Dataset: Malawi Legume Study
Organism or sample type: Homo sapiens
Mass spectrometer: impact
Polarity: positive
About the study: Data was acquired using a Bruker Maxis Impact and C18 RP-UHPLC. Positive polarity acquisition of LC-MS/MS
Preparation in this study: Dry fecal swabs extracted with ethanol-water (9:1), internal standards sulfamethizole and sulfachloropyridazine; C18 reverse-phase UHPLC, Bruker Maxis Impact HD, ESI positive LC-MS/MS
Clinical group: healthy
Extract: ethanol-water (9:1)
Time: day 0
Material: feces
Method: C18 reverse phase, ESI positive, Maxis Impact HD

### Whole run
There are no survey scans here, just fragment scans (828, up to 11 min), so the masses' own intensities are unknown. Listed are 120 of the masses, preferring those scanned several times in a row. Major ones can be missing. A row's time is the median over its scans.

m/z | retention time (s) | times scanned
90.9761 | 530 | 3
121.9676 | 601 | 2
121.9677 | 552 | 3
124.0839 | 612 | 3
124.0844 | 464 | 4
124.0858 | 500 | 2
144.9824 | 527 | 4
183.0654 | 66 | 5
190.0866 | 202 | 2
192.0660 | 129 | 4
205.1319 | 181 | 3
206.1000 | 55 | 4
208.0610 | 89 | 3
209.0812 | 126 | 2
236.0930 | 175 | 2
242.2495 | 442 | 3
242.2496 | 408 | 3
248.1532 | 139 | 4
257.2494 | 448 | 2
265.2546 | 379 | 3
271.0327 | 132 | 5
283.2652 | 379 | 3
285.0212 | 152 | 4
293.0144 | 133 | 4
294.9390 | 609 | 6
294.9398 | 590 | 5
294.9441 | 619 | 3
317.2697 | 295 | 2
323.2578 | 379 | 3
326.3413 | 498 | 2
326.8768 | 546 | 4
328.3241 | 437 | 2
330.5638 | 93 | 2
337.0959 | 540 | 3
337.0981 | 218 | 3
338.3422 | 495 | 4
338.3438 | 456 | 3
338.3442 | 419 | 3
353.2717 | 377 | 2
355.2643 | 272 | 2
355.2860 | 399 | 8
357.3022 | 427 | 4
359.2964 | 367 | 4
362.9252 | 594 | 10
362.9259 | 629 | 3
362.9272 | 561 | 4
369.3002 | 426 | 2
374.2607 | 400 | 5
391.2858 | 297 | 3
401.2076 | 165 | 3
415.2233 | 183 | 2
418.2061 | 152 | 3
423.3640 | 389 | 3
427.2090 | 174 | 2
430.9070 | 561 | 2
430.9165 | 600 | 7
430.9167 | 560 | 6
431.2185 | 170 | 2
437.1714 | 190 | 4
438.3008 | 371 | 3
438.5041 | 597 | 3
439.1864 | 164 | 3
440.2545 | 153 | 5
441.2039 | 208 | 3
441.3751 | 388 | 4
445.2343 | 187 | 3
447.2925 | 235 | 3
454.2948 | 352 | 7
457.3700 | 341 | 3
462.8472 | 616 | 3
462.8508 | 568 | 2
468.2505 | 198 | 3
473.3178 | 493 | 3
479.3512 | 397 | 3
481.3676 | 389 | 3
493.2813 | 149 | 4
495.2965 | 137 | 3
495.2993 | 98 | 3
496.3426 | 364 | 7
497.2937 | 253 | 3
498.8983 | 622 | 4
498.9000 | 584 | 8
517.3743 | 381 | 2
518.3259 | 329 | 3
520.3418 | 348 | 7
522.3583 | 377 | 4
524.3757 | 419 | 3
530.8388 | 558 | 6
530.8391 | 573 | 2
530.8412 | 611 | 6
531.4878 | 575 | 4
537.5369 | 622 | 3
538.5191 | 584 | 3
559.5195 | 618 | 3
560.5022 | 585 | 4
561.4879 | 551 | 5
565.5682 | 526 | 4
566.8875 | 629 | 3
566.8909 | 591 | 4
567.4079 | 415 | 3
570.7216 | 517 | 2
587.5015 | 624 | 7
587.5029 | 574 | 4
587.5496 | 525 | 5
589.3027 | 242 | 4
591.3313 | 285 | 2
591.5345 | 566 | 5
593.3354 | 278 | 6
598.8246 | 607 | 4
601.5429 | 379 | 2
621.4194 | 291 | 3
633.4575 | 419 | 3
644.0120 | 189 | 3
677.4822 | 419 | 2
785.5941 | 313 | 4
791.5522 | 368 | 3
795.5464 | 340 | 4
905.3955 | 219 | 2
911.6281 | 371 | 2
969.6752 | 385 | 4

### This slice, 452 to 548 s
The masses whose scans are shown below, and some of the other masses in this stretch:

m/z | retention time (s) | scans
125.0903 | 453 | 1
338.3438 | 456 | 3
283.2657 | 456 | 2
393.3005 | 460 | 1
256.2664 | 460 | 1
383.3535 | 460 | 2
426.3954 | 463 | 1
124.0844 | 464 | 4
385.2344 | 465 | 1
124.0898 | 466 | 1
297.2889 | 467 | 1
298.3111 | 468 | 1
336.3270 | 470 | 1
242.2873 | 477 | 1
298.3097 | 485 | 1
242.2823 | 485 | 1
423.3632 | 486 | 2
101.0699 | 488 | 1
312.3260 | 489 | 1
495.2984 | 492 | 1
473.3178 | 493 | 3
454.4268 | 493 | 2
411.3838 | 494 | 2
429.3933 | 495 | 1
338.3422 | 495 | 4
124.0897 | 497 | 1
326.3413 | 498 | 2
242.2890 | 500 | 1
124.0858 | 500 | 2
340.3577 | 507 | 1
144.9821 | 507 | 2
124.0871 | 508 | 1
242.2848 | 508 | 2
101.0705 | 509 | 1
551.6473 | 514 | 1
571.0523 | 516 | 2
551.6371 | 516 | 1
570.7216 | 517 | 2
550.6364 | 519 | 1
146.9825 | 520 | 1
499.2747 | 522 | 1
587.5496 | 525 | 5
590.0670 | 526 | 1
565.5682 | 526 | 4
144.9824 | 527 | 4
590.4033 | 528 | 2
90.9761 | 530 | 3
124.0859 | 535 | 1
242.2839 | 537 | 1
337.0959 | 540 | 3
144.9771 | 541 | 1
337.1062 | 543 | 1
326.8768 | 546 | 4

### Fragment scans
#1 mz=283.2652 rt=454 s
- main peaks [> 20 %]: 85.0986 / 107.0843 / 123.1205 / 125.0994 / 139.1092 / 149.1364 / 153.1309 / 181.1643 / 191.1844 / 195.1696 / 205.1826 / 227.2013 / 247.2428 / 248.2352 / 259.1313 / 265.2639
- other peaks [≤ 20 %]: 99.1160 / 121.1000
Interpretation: Best ion formula, uncertain: C18H35O2+. Much of the strong signal is not assigned to this ion.

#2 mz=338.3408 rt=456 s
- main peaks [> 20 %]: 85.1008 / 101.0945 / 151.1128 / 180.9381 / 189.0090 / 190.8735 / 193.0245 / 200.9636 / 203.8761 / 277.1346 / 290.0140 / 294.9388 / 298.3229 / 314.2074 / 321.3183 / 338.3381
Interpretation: Composition C22H44NO+; not identified further. A better scan would help confirm this.

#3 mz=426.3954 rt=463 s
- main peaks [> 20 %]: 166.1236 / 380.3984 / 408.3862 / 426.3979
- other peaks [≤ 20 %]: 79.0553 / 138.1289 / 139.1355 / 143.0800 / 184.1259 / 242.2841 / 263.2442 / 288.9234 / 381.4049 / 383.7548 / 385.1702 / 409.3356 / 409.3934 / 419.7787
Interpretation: Best ion formula, uncertain: C26H52NO3+. Confidence 0.81.
Fragment ions:
79.0553 C6H7+
138.1289 C9H16N+
166.1236 C10H16NO+
242.2841 C16H36N+ loss of C10H16O3
408.3862 C26H50NO2+ loss of H2O
426.3979 C26H52NO3+ precursor

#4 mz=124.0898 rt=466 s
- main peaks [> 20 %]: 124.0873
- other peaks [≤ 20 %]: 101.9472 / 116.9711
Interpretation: Best ion formula, uncertain: C6H10N3+.

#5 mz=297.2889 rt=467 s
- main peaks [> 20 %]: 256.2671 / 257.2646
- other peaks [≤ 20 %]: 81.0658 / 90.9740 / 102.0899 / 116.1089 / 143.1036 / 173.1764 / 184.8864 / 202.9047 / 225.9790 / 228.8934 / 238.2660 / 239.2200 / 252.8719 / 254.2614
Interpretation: Best ion formula, uncertain: C18H37N2O+. A better scan would help confirm this. Much of the strong signal is not assigned to this ion.

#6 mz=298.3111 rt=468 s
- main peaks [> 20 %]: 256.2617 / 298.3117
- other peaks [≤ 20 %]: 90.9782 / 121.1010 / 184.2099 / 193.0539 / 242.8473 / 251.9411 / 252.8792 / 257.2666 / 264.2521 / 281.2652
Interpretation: Ion C19H40NO+, likely [M+H]+ of C19H39NO; structure open. Confidence 0.86.
Candidates for C19H39NO [M+H]+, with the chance of each:
Hexadecanoic acid propylamide, CCCCCCCCCCCCCCCC(=O)NCCC 17%
Palmitoylisopropylamide, CCCCCCCCCCCCCCCC(=O)NC(C)C 7%
not listed 76%
Fragment ions:
121.1010 C9H13+
256.2617 C16H34NO+ loss of C3H6
298.3117 C19H40NO+ precursor

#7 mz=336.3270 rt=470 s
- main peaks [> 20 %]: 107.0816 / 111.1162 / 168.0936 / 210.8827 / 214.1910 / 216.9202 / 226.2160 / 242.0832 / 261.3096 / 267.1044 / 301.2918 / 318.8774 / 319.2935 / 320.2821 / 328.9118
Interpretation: Composition C22H42NO+; not identified further. A better scan would help confirm this. Much of the strong signal is not assigned to this ion.

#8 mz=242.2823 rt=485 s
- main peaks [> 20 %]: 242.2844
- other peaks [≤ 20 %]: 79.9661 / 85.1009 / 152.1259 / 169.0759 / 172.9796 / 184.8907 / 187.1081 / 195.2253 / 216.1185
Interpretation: Best ion formula, uncertain: C16H36N+. A better scan would help confirm this.

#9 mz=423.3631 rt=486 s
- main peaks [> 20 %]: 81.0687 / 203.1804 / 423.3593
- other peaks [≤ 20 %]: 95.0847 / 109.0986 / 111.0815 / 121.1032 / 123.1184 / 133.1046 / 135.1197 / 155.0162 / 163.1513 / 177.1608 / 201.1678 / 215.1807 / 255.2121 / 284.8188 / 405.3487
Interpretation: Composition C30H47O+; not identified further.

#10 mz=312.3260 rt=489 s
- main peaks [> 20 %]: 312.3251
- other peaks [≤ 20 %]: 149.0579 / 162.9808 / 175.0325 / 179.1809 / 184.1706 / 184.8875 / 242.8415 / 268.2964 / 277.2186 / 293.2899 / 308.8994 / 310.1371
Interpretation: Best ion formula, uncertain: C20H42NO+. A better scan would help confirm this.

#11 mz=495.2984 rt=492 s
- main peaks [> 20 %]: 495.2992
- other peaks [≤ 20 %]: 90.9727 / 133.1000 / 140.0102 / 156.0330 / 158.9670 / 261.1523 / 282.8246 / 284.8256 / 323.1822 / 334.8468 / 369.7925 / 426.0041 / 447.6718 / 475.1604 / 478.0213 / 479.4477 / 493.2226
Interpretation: Composition C29H45NaO3P+; not identified further. This ion alone may not settle the call.

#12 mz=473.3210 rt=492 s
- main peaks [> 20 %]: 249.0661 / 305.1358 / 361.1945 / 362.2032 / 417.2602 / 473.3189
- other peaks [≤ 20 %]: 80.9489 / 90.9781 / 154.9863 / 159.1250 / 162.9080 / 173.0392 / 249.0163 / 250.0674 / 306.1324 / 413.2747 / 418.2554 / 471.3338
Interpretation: Best ion formula, uncertain: C29H46O3P+. A better scan would help confirm this. Confidence 0.68.
Candidates for C29H45O3P [M+H]+, with the chance of each:
bis(2,4-ditert-butylphenyl) methyl phosphite, COP(Oc1ccc(C(C)(C)C)cc1C(C)(C)C)Oc1ccc(C(C)(C)C)cc1C(C)(C)C 15%
CC(C)(C)c1ccc(OP(C)(=O)Oc2ccc(C(C)(C)C)cc2C(C)(C)C)c(C(C)(C)C)c1 13%
not listed 72%
Fragment ions:
249.0661 C13H14O3P+
361.1945 C21H30O3P+ loss of C8H16
473.3189 C29H46O3P+ precursor

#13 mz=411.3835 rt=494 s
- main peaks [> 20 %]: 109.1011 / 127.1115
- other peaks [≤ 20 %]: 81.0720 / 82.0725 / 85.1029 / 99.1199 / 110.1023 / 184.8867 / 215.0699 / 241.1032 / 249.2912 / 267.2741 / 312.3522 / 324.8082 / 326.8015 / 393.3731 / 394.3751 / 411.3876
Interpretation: Composition C26H51O3+; not identified further. A better scan would help confirm this. Confidence 0.92.
Candidates for C26H50O3 [M+H]+, with the chance of each:
4-(oxolan-2-yl)butan-2-yl octadecanoate, CCCCCCCCCCCCCCCCCC(=O)OC(C)CCC1CCCO1 10%
not listed 90%
Fragment ions:
109.1011 C8H13+
127.1115 C8H15O+
393.3731 C26H49O2+ loss of H2O
411.3876 C26H51O3+ precursor

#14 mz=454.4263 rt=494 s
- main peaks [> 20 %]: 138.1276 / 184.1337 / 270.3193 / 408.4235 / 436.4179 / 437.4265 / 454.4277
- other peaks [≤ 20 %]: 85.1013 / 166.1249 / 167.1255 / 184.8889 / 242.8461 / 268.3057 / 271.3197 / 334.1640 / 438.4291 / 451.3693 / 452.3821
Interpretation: Best ion formula, uncertain: C28H56NO3+. A better scan would help confirm this. Confidence 0.90.
Fragment ions:
85.1013 C6H13+
138.1276 C9H16N+
184.1337 C10H18NO2+
408.4235 C27H54NO+ loss of CH2O2
436.4179 C28H54NO2+ loss of H2O
454.4277 C28H56NO3+ precursor

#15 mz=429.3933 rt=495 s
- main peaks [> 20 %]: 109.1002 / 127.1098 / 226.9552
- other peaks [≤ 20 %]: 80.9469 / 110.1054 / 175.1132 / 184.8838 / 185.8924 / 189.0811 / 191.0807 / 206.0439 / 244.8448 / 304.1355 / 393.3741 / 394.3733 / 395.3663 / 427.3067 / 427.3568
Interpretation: Best ion formula, uncertain: C26H53O4+. Confidence 0.57.
Fragment ions:
109.1002 C8H13+
393.3741 C26H49O2+ loss of 2 H2O

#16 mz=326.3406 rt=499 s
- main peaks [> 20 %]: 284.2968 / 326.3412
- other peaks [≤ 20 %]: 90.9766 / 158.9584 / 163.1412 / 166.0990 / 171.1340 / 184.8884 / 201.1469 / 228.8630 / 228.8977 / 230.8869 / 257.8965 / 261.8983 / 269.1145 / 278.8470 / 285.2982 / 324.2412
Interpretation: Best ion formula, uncertain: C21H44NO+. A better scan would help confirm this.

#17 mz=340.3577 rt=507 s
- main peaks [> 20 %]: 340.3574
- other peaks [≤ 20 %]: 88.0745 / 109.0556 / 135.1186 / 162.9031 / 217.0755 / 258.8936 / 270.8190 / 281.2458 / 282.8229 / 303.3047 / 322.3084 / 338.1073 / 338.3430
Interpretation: Best ion formula, uncertain: C22H46NO+.

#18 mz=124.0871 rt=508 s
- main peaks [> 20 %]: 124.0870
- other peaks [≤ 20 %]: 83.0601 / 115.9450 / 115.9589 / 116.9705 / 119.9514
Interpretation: Composition C6H10N3+; not identified further.

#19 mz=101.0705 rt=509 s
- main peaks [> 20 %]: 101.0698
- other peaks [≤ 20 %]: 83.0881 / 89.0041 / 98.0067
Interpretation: Best ion formula, uncertain: C4H9N2O+. A better scan would help confirm this.

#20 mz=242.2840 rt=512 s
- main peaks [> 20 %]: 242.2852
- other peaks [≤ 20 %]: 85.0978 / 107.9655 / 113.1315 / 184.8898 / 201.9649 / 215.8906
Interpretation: Composition C16H36N+; not identified further.

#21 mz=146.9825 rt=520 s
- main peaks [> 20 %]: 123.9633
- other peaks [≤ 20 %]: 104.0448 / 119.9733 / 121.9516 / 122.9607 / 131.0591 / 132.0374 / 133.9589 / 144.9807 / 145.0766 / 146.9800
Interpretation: Likely inorganic or metal-containing ion. Confidence 0.80.

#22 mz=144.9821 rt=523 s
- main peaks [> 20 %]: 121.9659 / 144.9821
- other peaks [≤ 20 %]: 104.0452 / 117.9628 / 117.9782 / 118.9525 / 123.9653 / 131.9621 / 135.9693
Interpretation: Likely inorganic or metal-containing ion. Confidence 0.80.

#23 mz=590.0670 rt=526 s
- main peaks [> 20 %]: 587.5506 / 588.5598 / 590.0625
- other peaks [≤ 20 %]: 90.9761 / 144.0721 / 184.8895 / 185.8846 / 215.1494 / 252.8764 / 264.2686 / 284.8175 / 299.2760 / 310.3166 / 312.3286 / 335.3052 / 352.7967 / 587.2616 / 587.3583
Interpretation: Likely inorganic or metal-containing ion. A better scan would help confirm this. Confidence 0.77.

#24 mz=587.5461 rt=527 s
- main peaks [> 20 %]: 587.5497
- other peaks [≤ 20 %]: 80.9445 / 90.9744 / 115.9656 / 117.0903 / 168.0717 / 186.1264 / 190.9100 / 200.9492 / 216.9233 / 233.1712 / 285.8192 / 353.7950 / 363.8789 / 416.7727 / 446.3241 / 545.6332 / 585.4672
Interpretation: Best ion formula, uncertain: C36H72N2NaO2+. This ion alone may not settle the call.

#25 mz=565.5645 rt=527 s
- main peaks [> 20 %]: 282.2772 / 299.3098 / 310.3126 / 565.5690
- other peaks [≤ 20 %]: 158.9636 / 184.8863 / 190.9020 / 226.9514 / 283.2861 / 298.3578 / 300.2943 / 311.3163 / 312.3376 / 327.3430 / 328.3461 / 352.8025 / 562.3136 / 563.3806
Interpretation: Best ion formula, uncertain: C36H73N2O2+. Confidence 0.58.
Candidates for C36H72N2O2 [M+H]+, with the chance of each:
N-[2-(hexadecanoylamino)ethyl]octadecanamide, CCCCCCCCCCCCCCCCCC(=O)NCCNC(=O)CCCCCCCCCCCCCCC 22%
N-[4-(hexadecanoylamino)butyl]hexadecanamide, CCCCCCCCCCCCCCCC(=O)NCCCCNC(=O)CCCCCCCCCCCCCCC 8%
not listed 70%
Fragment ions:
282.2772 C18H36NO+
310.3126 C20H40NO+
565.5690 C36H73N2O2+ precursor

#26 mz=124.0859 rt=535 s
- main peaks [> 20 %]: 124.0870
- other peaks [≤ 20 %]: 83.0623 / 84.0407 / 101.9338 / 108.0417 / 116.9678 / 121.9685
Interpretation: Best ion formula, uncertain: C6H10N3+. A better scan would help confirm this.

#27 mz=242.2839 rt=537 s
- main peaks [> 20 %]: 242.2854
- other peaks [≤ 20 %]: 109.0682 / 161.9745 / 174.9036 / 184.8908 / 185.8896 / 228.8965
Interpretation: Best ion formula, uncertain: C16H36N+.

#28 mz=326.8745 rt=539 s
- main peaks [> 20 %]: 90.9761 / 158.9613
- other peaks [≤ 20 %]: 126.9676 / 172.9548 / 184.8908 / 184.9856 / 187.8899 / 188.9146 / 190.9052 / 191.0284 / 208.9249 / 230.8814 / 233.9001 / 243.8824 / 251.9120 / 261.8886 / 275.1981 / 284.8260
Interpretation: Likely inorganic or metal-containing ion. A better scan would help confirm this. Confidence 0.67.

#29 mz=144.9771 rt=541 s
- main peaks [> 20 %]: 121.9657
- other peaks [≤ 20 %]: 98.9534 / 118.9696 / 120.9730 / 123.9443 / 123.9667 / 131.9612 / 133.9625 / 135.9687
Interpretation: Likely inorganic or metal-containing ion. Confidence 0.80.

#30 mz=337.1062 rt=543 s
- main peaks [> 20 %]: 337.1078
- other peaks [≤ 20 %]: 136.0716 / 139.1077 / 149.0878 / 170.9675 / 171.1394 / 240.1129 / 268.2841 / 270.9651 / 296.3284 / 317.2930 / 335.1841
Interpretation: Best ion formula, uncertain: C18H18NaO5+. A better scan would help confirm this.

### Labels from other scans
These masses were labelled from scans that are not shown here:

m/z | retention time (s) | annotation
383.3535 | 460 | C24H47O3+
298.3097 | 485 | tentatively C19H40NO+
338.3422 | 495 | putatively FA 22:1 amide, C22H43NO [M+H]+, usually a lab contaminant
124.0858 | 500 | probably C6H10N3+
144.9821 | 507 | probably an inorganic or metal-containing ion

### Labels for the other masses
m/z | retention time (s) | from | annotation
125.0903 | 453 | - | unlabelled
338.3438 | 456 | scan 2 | probably C22H44NO+
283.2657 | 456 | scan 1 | tentatively C18H35O2+ (the spectrum may be mixed)
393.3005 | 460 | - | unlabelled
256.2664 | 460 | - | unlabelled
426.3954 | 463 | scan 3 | tentatively C26H52NO3+
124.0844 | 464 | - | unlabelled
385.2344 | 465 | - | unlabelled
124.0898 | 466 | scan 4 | tentatively C6H10N3+
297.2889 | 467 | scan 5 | tentatively C18H37N2O+ (the spectrum may be mixed)
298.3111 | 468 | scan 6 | probably C19H39NO [M+H]+
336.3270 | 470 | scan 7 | probably C22H42NO+ (the spectrum may be mixed)
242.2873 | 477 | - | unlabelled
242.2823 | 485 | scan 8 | tentatively C16H36N+
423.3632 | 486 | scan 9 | probably C30H47O+
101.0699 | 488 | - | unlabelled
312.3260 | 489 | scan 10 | tentatively C20H42NO+
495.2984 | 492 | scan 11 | probably C29H45NaO3P+
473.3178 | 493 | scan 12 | tentatively C29H46O3P+
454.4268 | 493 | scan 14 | tentatively C28H56NO3+
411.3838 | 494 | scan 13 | probably C26H51O3+
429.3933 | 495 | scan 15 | tentatively C26H53O4+
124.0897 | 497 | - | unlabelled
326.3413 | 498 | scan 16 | tentatively C21H44NO+
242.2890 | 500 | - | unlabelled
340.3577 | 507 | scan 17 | tentatively C22H46NO+
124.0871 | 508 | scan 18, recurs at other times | probably C6H10N3+ (perhaps background, or a peak's tail)
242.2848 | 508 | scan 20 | probably C16H36N+
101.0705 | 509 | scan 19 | tentatively C4H9N2O+
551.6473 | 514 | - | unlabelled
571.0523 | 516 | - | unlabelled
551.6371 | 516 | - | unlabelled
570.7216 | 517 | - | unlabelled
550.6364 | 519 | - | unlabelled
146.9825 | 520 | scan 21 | probably an inorganic or metal-containing ion
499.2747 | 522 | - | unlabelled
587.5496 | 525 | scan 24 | tentatively C36H72N2NaO2+
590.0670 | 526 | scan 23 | probably an inorganic or metal-containing ion
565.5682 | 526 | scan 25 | tentatively C36H73N2O2+
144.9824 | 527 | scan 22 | probably an inorganic or metal-containing ion
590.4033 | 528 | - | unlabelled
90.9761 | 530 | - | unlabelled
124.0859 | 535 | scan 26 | tentatively C6H10N3+
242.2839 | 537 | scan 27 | tentatively C16H36N+
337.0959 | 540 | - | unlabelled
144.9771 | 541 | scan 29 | probably an inorganic or metal-containing ion
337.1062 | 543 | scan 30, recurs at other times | tentatively C18H18NaO5+ (perhaps background, or a peak's tail)
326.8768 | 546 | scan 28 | probably an inorganic or metal-containing ion